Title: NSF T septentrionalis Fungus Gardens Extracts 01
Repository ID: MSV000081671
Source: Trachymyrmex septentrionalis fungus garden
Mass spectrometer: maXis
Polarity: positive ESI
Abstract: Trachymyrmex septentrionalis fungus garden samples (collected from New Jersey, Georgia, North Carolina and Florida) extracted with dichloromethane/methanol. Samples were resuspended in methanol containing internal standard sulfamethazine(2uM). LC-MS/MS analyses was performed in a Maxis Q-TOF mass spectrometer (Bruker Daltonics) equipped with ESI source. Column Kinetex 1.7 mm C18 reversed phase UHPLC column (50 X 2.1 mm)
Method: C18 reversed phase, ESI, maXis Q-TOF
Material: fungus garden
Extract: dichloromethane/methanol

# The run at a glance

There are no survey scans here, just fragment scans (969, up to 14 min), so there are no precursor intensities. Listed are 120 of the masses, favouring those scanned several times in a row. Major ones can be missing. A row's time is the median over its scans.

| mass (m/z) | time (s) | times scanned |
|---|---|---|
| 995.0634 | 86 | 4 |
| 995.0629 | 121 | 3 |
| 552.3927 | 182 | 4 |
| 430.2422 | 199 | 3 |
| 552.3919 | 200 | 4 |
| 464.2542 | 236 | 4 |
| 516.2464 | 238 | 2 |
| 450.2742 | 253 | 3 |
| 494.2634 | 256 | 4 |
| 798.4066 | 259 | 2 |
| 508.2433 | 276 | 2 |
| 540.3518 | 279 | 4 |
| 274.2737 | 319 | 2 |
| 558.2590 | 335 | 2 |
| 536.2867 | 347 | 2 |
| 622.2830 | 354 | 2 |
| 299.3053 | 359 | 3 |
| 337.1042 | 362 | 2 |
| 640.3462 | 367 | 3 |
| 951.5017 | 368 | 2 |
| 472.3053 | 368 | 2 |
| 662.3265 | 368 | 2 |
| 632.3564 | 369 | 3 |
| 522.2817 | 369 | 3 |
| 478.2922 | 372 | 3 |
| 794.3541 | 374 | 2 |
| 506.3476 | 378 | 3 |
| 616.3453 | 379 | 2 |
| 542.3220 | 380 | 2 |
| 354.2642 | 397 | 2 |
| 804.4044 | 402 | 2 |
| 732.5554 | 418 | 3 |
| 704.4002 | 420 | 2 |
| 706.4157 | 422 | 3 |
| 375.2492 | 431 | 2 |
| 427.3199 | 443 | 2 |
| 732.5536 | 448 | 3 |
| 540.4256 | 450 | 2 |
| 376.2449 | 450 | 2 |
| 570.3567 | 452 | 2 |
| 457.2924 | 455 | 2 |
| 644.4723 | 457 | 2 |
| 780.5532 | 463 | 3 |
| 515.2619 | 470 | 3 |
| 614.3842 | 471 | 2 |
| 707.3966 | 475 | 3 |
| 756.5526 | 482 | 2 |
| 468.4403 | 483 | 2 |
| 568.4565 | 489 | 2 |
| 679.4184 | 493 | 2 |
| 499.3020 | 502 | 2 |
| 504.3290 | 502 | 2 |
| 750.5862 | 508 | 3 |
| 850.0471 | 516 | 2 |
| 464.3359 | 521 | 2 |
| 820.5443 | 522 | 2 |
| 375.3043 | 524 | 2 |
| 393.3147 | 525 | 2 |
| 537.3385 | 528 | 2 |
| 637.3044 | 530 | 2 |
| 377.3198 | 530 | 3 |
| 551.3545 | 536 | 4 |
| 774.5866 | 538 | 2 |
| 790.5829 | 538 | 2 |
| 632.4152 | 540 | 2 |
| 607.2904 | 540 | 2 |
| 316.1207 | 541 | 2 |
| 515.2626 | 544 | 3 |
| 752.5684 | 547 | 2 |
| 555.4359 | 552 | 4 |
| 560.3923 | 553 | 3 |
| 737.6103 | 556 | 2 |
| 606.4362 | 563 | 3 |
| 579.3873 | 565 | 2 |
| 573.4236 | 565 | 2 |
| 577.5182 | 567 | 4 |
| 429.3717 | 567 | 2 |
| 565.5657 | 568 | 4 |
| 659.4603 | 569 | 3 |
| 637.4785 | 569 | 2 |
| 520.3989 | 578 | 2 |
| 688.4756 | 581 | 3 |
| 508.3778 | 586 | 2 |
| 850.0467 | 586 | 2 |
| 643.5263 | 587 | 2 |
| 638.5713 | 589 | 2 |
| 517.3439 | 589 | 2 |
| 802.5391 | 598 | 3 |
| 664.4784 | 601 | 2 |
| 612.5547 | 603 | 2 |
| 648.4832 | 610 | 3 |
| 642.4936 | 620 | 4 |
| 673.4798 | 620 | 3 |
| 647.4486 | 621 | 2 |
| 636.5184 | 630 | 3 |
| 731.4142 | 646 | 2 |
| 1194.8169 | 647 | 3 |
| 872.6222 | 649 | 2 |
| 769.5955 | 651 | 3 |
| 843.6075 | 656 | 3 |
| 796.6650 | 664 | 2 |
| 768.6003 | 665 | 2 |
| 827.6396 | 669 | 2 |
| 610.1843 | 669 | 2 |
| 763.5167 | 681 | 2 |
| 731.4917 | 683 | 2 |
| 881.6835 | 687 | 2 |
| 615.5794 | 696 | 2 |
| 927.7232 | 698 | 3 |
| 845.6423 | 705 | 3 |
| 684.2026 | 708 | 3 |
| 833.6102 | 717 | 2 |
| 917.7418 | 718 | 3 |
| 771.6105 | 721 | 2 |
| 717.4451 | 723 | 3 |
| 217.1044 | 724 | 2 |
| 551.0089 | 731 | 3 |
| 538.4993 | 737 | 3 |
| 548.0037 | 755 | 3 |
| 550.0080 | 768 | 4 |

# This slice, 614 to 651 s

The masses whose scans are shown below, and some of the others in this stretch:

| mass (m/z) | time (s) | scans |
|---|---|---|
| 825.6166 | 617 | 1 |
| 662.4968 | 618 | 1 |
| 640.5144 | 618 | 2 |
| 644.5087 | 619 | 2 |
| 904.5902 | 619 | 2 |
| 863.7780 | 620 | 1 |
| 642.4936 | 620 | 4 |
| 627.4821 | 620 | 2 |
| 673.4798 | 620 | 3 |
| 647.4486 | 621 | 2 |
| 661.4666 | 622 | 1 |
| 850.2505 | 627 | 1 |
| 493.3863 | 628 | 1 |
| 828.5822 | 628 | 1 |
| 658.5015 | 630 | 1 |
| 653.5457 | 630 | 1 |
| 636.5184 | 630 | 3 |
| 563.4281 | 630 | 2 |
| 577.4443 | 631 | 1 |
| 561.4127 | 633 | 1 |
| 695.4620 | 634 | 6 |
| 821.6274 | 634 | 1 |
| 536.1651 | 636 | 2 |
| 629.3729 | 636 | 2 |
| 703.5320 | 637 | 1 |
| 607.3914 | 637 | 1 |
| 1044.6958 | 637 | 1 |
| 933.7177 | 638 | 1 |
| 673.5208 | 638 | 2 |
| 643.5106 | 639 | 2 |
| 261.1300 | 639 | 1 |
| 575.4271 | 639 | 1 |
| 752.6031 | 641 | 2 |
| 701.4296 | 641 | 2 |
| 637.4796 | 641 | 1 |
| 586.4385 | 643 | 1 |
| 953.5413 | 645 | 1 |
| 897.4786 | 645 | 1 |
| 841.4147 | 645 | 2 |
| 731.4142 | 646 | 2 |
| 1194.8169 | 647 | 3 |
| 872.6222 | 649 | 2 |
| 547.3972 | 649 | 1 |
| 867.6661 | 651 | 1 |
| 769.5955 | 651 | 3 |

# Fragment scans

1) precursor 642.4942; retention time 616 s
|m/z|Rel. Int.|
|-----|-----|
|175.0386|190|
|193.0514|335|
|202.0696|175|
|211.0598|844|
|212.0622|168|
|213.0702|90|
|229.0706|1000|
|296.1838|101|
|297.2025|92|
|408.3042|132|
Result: Best ion formula, uncertain: C36H68NO8+. This ion alone may not settle the call. (p = 0.50).
Assigned peaks:
  229.0706 C10H13O6+
  213.0702 C17H9+
  211.0598 C10H11O5+
  193.0514 C13H7NO+•
  175.0386 C10H7O3+

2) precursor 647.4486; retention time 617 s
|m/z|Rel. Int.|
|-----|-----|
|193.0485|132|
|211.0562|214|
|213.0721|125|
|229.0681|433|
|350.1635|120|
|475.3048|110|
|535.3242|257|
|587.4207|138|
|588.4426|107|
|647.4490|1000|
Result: Best ion formula, uncertain: C36H64NaO8+. A better scan would help confirm this. (p = 0.71).
Assigned peaks:
  647.4490 precursor
  535.3242 C28H48NaO8+ (C8H16 lost)
  475.3048 C26H44NaO6+ (C10H20O2 lost)
  229.0681 C8H14NaO6+
  213.0721 C8H14NaO5+
  193.0485 C10H9O4+

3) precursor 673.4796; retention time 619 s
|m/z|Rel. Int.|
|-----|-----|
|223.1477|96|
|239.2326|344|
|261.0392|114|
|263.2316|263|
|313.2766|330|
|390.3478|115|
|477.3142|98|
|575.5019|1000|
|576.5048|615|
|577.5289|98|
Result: C37H70O8P+; most likely C37H69O8P as [M+H]+. No structure assigned.

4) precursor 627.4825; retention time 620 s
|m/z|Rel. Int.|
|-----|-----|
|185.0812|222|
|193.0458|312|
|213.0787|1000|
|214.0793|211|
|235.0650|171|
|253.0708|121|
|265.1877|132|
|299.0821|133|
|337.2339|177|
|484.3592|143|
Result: Best ion formula, uncertain: C36H67O8+. This ion alone may not settle the call. Some main peaks are unassigned, so the spectrum may be mixed.

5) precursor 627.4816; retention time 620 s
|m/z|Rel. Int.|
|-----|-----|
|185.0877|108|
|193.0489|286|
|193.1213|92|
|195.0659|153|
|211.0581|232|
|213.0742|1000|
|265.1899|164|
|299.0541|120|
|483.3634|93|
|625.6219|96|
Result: Best ion formula, uncertain: C36H67O8+. This ion alone may not settle the call.

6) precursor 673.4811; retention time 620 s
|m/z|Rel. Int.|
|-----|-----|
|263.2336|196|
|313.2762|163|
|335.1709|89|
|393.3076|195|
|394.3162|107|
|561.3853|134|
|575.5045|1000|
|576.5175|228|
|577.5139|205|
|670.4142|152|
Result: Ion formula C37H70O8P+; adduct and structure open. A better scan would help confirm this.

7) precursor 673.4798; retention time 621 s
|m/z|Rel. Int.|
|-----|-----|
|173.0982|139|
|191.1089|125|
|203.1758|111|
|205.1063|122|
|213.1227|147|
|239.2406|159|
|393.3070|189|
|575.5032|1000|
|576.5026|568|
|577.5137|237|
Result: C37H70O8P+; most likely C37H69O8P as [M+H]+. No structure assigned. Some main peaks are unassigned, so the spectrum may be mixed.

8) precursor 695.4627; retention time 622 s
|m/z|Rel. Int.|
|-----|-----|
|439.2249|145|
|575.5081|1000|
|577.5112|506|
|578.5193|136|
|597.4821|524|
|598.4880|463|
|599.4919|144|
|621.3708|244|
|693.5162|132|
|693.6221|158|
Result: Best ion formula, uncertain: C37H69NaO8P+. A better scan would help confirm this. Some main peaks are unassigned, so the spectrum may be mixed.

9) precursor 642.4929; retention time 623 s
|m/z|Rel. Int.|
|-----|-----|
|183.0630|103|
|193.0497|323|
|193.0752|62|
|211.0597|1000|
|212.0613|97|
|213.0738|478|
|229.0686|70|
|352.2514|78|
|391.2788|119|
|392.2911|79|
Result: Best ion formula, uncertain: C36H68NO8+. This ion alone may not settle the call. (p = 0.69).
Assigned peaks:
  211.0597 C10H11O5+
  193.0497 C10H9O4+

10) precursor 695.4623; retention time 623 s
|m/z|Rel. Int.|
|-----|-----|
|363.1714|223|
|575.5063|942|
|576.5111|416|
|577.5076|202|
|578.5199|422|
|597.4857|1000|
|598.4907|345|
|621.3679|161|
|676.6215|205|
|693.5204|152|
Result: Likely the lipid PA 34:2 (C37H69O8P, [M+Na]+).

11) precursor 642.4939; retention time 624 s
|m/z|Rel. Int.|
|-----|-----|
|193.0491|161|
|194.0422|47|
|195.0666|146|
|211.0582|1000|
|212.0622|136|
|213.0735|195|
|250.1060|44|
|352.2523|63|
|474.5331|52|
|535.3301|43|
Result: Best ion formula, uncertain: C36H68NO8+. This ion alone may not settle the call.

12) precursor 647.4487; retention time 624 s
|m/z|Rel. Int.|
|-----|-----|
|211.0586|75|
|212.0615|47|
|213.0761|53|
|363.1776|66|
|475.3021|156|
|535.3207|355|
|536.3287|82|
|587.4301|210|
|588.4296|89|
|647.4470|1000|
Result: Best ion formula, uncertain: C36H64NaO8+. A better scan would help confirm this.

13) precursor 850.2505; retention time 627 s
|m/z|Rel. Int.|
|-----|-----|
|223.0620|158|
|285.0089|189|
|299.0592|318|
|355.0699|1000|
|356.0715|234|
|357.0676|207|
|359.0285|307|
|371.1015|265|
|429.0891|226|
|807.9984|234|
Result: Likely siloxane background ion. (p = 0.95)

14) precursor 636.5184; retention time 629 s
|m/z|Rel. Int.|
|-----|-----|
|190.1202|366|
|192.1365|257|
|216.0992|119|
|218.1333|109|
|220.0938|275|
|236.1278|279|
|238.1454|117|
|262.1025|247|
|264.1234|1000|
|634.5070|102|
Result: Best ion formula, uncertain: C38H70NO6+. (p = 0.57).
Assigned peaks:
  264.1234 C14H18NO4+
  236.1278 C13H18NO3+

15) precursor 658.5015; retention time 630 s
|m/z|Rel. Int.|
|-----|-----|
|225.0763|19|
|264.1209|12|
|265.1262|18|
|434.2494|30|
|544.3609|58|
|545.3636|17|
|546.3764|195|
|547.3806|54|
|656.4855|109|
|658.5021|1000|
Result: Best ion formula, uncertain: C38H69NNaO6+. This ion alone may not settle the call. (p = 0.76).
Assigned peaks:
  658.5021 precursor
  546.3764 C30H53NNaO6+ (C8H16 lost)
  544.3609 C30H51NNaO6+ (C8H18 lost)
  434.2494 C22H37NNaO6+
  264.1209 C12H19NNaO4+
  225.0763 C11H13O5+

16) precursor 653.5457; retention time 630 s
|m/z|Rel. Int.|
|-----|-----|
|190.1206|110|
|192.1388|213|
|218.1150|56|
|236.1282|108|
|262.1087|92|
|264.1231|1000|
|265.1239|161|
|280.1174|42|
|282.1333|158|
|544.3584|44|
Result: Best ion formula, uncertain: C38H73N2O6+. This ion alone may not settle the call. (p = 0.72).
Assigned peaks:
  282.1333 C14H20NO5+
  280.1174 C14H18NO5+
  264.1231 C14H18NO4+
  236.1282 C13H18NO3+
  192.1388 C12H18NO+

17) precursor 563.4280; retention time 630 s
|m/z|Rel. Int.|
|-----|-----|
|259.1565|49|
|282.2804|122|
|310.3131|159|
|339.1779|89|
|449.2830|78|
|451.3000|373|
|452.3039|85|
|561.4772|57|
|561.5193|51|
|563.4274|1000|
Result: Best ion formula, uncertain: C32H60NaO6+.

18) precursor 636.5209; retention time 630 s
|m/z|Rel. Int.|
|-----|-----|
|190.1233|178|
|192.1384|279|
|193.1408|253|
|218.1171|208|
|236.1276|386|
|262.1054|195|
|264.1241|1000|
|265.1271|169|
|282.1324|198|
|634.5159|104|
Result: Best ion formula, uncertain: C38H70NO6+. A better scan would help confirm this. (p = 0.76).
Assigned peaks:
  282.1324 C14H20NO5+
  264.1241 C14H18NO4+
  236.1276 C13H18NO3+
  218.1171 C13H16NO2+
  192.1384 C12H18NO+
  190.1233 C12H16NO+

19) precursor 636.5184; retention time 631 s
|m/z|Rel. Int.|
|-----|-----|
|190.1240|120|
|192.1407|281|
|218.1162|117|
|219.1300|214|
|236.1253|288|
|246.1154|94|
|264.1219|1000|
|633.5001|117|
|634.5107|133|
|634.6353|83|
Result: Best ion formula, uncertain: C38H70NO6+. A better scan would help confirm this. (p = 0.76).
Assigned peaks:
  264.1219 C14H18NO4+

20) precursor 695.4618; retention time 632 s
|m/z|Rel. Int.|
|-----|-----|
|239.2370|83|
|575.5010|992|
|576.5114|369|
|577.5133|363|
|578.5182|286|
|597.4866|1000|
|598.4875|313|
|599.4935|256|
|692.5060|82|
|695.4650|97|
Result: Likely the lipid PA 34:2 (C37H69O8P, [M+Na]+). (p = 0.80).
Assigned peaks:
  695.4650 precursor
  597.4866 C37H66NaO4+ (H3PO4 lost)
  575.5010 C35H68NaO4+ (C2HO4P lost)
  239.2370 C16H31O+

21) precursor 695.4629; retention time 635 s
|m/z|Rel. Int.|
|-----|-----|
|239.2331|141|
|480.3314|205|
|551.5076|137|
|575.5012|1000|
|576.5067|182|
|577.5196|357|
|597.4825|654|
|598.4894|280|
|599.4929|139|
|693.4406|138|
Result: C37H69NaO8P+; most likely C37H69O8P as [M+Na]+. No structure assigned. (p = 0.84).
Assigned peaks:
  597.4825 C37H66NaO4+ (H3PO4 lost)
  575.5012 C35H68NaO4+ (C2HO4P lost)

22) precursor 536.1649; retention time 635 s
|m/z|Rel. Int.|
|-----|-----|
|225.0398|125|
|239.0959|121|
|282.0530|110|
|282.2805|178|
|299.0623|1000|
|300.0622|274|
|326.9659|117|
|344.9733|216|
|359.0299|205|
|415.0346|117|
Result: Likely siloxane background ion. (p = 0.95)

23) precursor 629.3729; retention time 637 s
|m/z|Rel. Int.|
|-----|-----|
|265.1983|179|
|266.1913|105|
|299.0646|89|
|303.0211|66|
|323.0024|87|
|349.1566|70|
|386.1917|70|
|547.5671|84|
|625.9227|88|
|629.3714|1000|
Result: Best ion formula, uncertain: C38H55NaO4P+. This ion alone may not settle the call.

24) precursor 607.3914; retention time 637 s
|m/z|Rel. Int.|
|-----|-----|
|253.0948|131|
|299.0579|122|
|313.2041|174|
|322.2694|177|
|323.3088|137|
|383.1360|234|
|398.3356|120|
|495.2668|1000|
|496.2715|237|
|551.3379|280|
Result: Best ion formula, uncertain: C38H56O4P+. A better scan would help confirm this.

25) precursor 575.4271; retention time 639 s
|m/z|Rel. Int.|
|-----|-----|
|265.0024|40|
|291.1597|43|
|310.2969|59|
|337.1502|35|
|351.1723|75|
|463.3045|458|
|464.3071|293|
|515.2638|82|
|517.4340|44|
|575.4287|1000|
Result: Best ion formula, uncertain: C33H60NaO6+. A better scan would help confirm this.

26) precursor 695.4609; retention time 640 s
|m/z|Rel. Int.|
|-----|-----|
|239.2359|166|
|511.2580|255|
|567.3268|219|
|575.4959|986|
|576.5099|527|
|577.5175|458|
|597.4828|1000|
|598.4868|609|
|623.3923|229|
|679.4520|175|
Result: C37H69NaO8P+; most likely C37H69O8P as [M+Na]+. No structure assigned.

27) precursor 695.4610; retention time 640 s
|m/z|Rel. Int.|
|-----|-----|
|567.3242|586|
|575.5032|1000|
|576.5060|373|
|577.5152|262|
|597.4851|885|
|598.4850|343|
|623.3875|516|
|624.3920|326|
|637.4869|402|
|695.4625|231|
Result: C37H69NaO8P+; most likely C37H69O8P as [M+Na]+. No structure assigned.

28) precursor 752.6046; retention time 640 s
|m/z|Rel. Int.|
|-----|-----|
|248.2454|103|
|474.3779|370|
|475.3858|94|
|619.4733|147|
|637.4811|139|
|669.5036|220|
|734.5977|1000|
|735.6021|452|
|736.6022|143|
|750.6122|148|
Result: Best ion formula, uncertain: C44H82NO8+. A better scan would help confirm this.

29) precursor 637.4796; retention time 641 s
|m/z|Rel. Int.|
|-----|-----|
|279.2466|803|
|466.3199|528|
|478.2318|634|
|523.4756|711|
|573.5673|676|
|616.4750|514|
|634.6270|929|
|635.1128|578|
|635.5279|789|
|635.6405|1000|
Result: Best ion formula, uncertain: C39H66NaO5+. This ion alone may not settle the call. Some main peaks are unassigned, so the spectrum may be mixed.

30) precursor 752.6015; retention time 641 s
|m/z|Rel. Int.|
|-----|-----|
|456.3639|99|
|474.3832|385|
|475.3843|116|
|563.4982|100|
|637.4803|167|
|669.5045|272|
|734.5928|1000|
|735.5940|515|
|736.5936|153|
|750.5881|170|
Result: Best ion formula, uncertain: C44H82NO8+.

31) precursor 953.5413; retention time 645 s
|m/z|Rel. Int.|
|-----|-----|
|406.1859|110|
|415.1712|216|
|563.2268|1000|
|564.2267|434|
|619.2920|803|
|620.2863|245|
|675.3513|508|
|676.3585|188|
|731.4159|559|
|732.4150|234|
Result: Best ion formula, uncertain: C56H74N4NaO8+. This ion alone may not settle the call. (p = 0.54).
Assigned peaks:
  732.4150 C47H55N3NaO3+
  620.2863 C39H39N3NaO3+
  564.2267 C35H31N3NaO3+
  415.1712 C21H28NaO7+
  406.1859 C21H28NO7+

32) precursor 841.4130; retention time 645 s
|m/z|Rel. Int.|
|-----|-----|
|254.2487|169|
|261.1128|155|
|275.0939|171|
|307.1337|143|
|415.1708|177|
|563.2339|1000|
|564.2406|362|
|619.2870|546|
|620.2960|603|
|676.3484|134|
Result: Best ion formula, uncertain: C49H61O12+. A better scan would help confirm this.

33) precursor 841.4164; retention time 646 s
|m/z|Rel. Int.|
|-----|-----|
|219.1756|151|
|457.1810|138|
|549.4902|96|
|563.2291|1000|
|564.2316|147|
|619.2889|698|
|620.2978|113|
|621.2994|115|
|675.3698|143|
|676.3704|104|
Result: [M+H]+ of C49H60O12; best candidate, uncertain: CC(C)(C)c1cc(CCC(=O)OCC(COC(=O)CCc2ccc(O)cc2)(COC(=O)CCc2ccc(O)cc2)COC(=O)CCc2ccc(O)cc2)cc(C(C)(C)C)c1O. A better scan would help confirm this. (p = 0.59).
Assigned peaks:
  675.3698 C44H51O6+ (C5H10O6 lost)
  620.2978 C36H44O9+•
  619.2889 C36H43O9+
  563.2291 C32H35O9+
  457.1810 C32H25O3+
Candidates for C49H60O12 [M+H]+, with the chance of each:
  59% CC(C)(C)c1cc(CCC(=O)OCC(COC(=O)CCc2ccc(O)cc2)(COC(=O)CCc2ccc(O)cc2)COC(=O)CCc2ccc(O)cc2)cc(C(C)(C)C)c1O
  41% something else

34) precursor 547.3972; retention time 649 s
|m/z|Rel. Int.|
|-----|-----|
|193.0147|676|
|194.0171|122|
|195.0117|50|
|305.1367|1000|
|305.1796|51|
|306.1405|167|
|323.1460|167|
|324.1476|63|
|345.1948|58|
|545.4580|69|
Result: Ion formula C33H55O6+; adduct and structure open. A better scan would help confirm this.

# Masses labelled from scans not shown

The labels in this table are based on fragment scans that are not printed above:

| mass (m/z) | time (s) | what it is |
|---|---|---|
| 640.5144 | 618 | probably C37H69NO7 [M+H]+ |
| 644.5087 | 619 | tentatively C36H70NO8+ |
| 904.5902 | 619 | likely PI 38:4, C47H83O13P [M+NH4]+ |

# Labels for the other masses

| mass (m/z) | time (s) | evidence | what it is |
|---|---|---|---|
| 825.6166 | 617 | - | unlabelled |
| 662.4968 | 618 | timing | probably [M+Na]+ of the molecule that gives 640.5144 (C37H69NO7) |
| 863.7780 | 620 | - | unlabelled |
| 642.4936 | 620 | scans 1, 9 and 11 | tentatively C36H68NO8+ |
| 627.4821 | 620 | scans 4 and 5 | tentatively C36H67O8+ (the spectrum may be mixed) |
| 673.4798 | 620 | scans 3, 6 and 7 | probably C37H69O8P [M+H]+ |
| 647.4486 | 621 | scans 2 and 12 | tentatively C36H64NaO8+ |
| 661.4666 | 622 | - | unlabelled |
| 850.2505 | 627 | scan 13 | probably a siloxane background ion |
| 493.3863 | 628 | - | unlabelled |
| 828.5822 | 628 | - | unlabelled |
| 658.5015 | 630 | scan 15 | tentatively C38H69NNaO6+ |
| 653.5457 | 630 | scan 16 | tentatively C38H73N2O6+ |
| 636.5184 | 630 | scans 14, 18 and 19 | tentatively C38H70NO6+ |
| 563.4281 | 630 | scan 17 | tentatively C32H60NaO6+ |
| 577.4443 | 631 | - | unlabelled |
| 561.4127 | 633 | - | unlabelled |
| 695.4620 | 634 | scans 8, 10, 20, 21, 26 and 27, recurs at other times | likely PA 34:2, C37H69O8P [M+Na]+ (perhaps background, or a peak's tail) |
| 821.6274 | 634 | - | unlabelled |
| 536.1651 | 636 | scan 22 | probably a siloxane background ion |
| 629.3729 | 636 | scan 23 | tentatively C38H55NaO4P+ |
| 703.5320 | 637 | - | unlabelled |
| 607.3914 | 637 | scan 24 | tentatively C38H56O4P+ |
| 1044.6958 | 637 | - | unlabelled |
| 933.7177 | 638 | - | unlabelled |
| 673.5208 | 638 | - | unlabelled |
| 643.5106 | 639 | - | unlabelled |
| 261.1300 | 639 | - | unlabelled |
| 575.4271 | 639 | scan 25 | tentatively C33H60NaO6+ |
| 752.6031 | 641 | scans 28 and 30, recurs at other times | tentatively C44H82NO8+ (perhaps background, or a peak's tail) |
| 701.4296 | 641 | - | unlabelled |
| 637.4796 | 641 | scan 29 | tentatively C39H66NaO5+ (the spectrum may be mixed) |
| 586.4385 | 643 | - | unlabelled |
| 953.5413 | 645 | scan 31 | tentatively C56H74N4NaO8+ |
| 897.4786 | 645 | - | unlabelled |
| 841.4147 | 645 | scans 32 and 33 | tentatively CC(C)(C)c1cc(CCC(=O)OCC(COC(=O)CCc2ccc(O)cc2)(COC(=O)CCc2ccc(O)cc2)COC(=O)CCc2ccc(O)cc2)cc(C(C)(C)C)c1O, C49H60O12 [M+H]+, usually a lab contaminant |
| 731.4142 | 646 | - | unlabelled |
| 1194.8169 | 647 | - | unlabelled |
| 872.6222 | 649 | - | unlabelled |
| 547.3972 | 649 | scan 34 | probably C33H55O6+ |
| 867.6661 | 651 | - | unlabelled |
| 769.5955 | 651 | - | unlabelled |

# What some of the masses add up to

- At 618 s, 2 masses probably come from one molecule, C37H69NO7: 640.5144 [M+H]+ and 662.4968 [M+Na]+.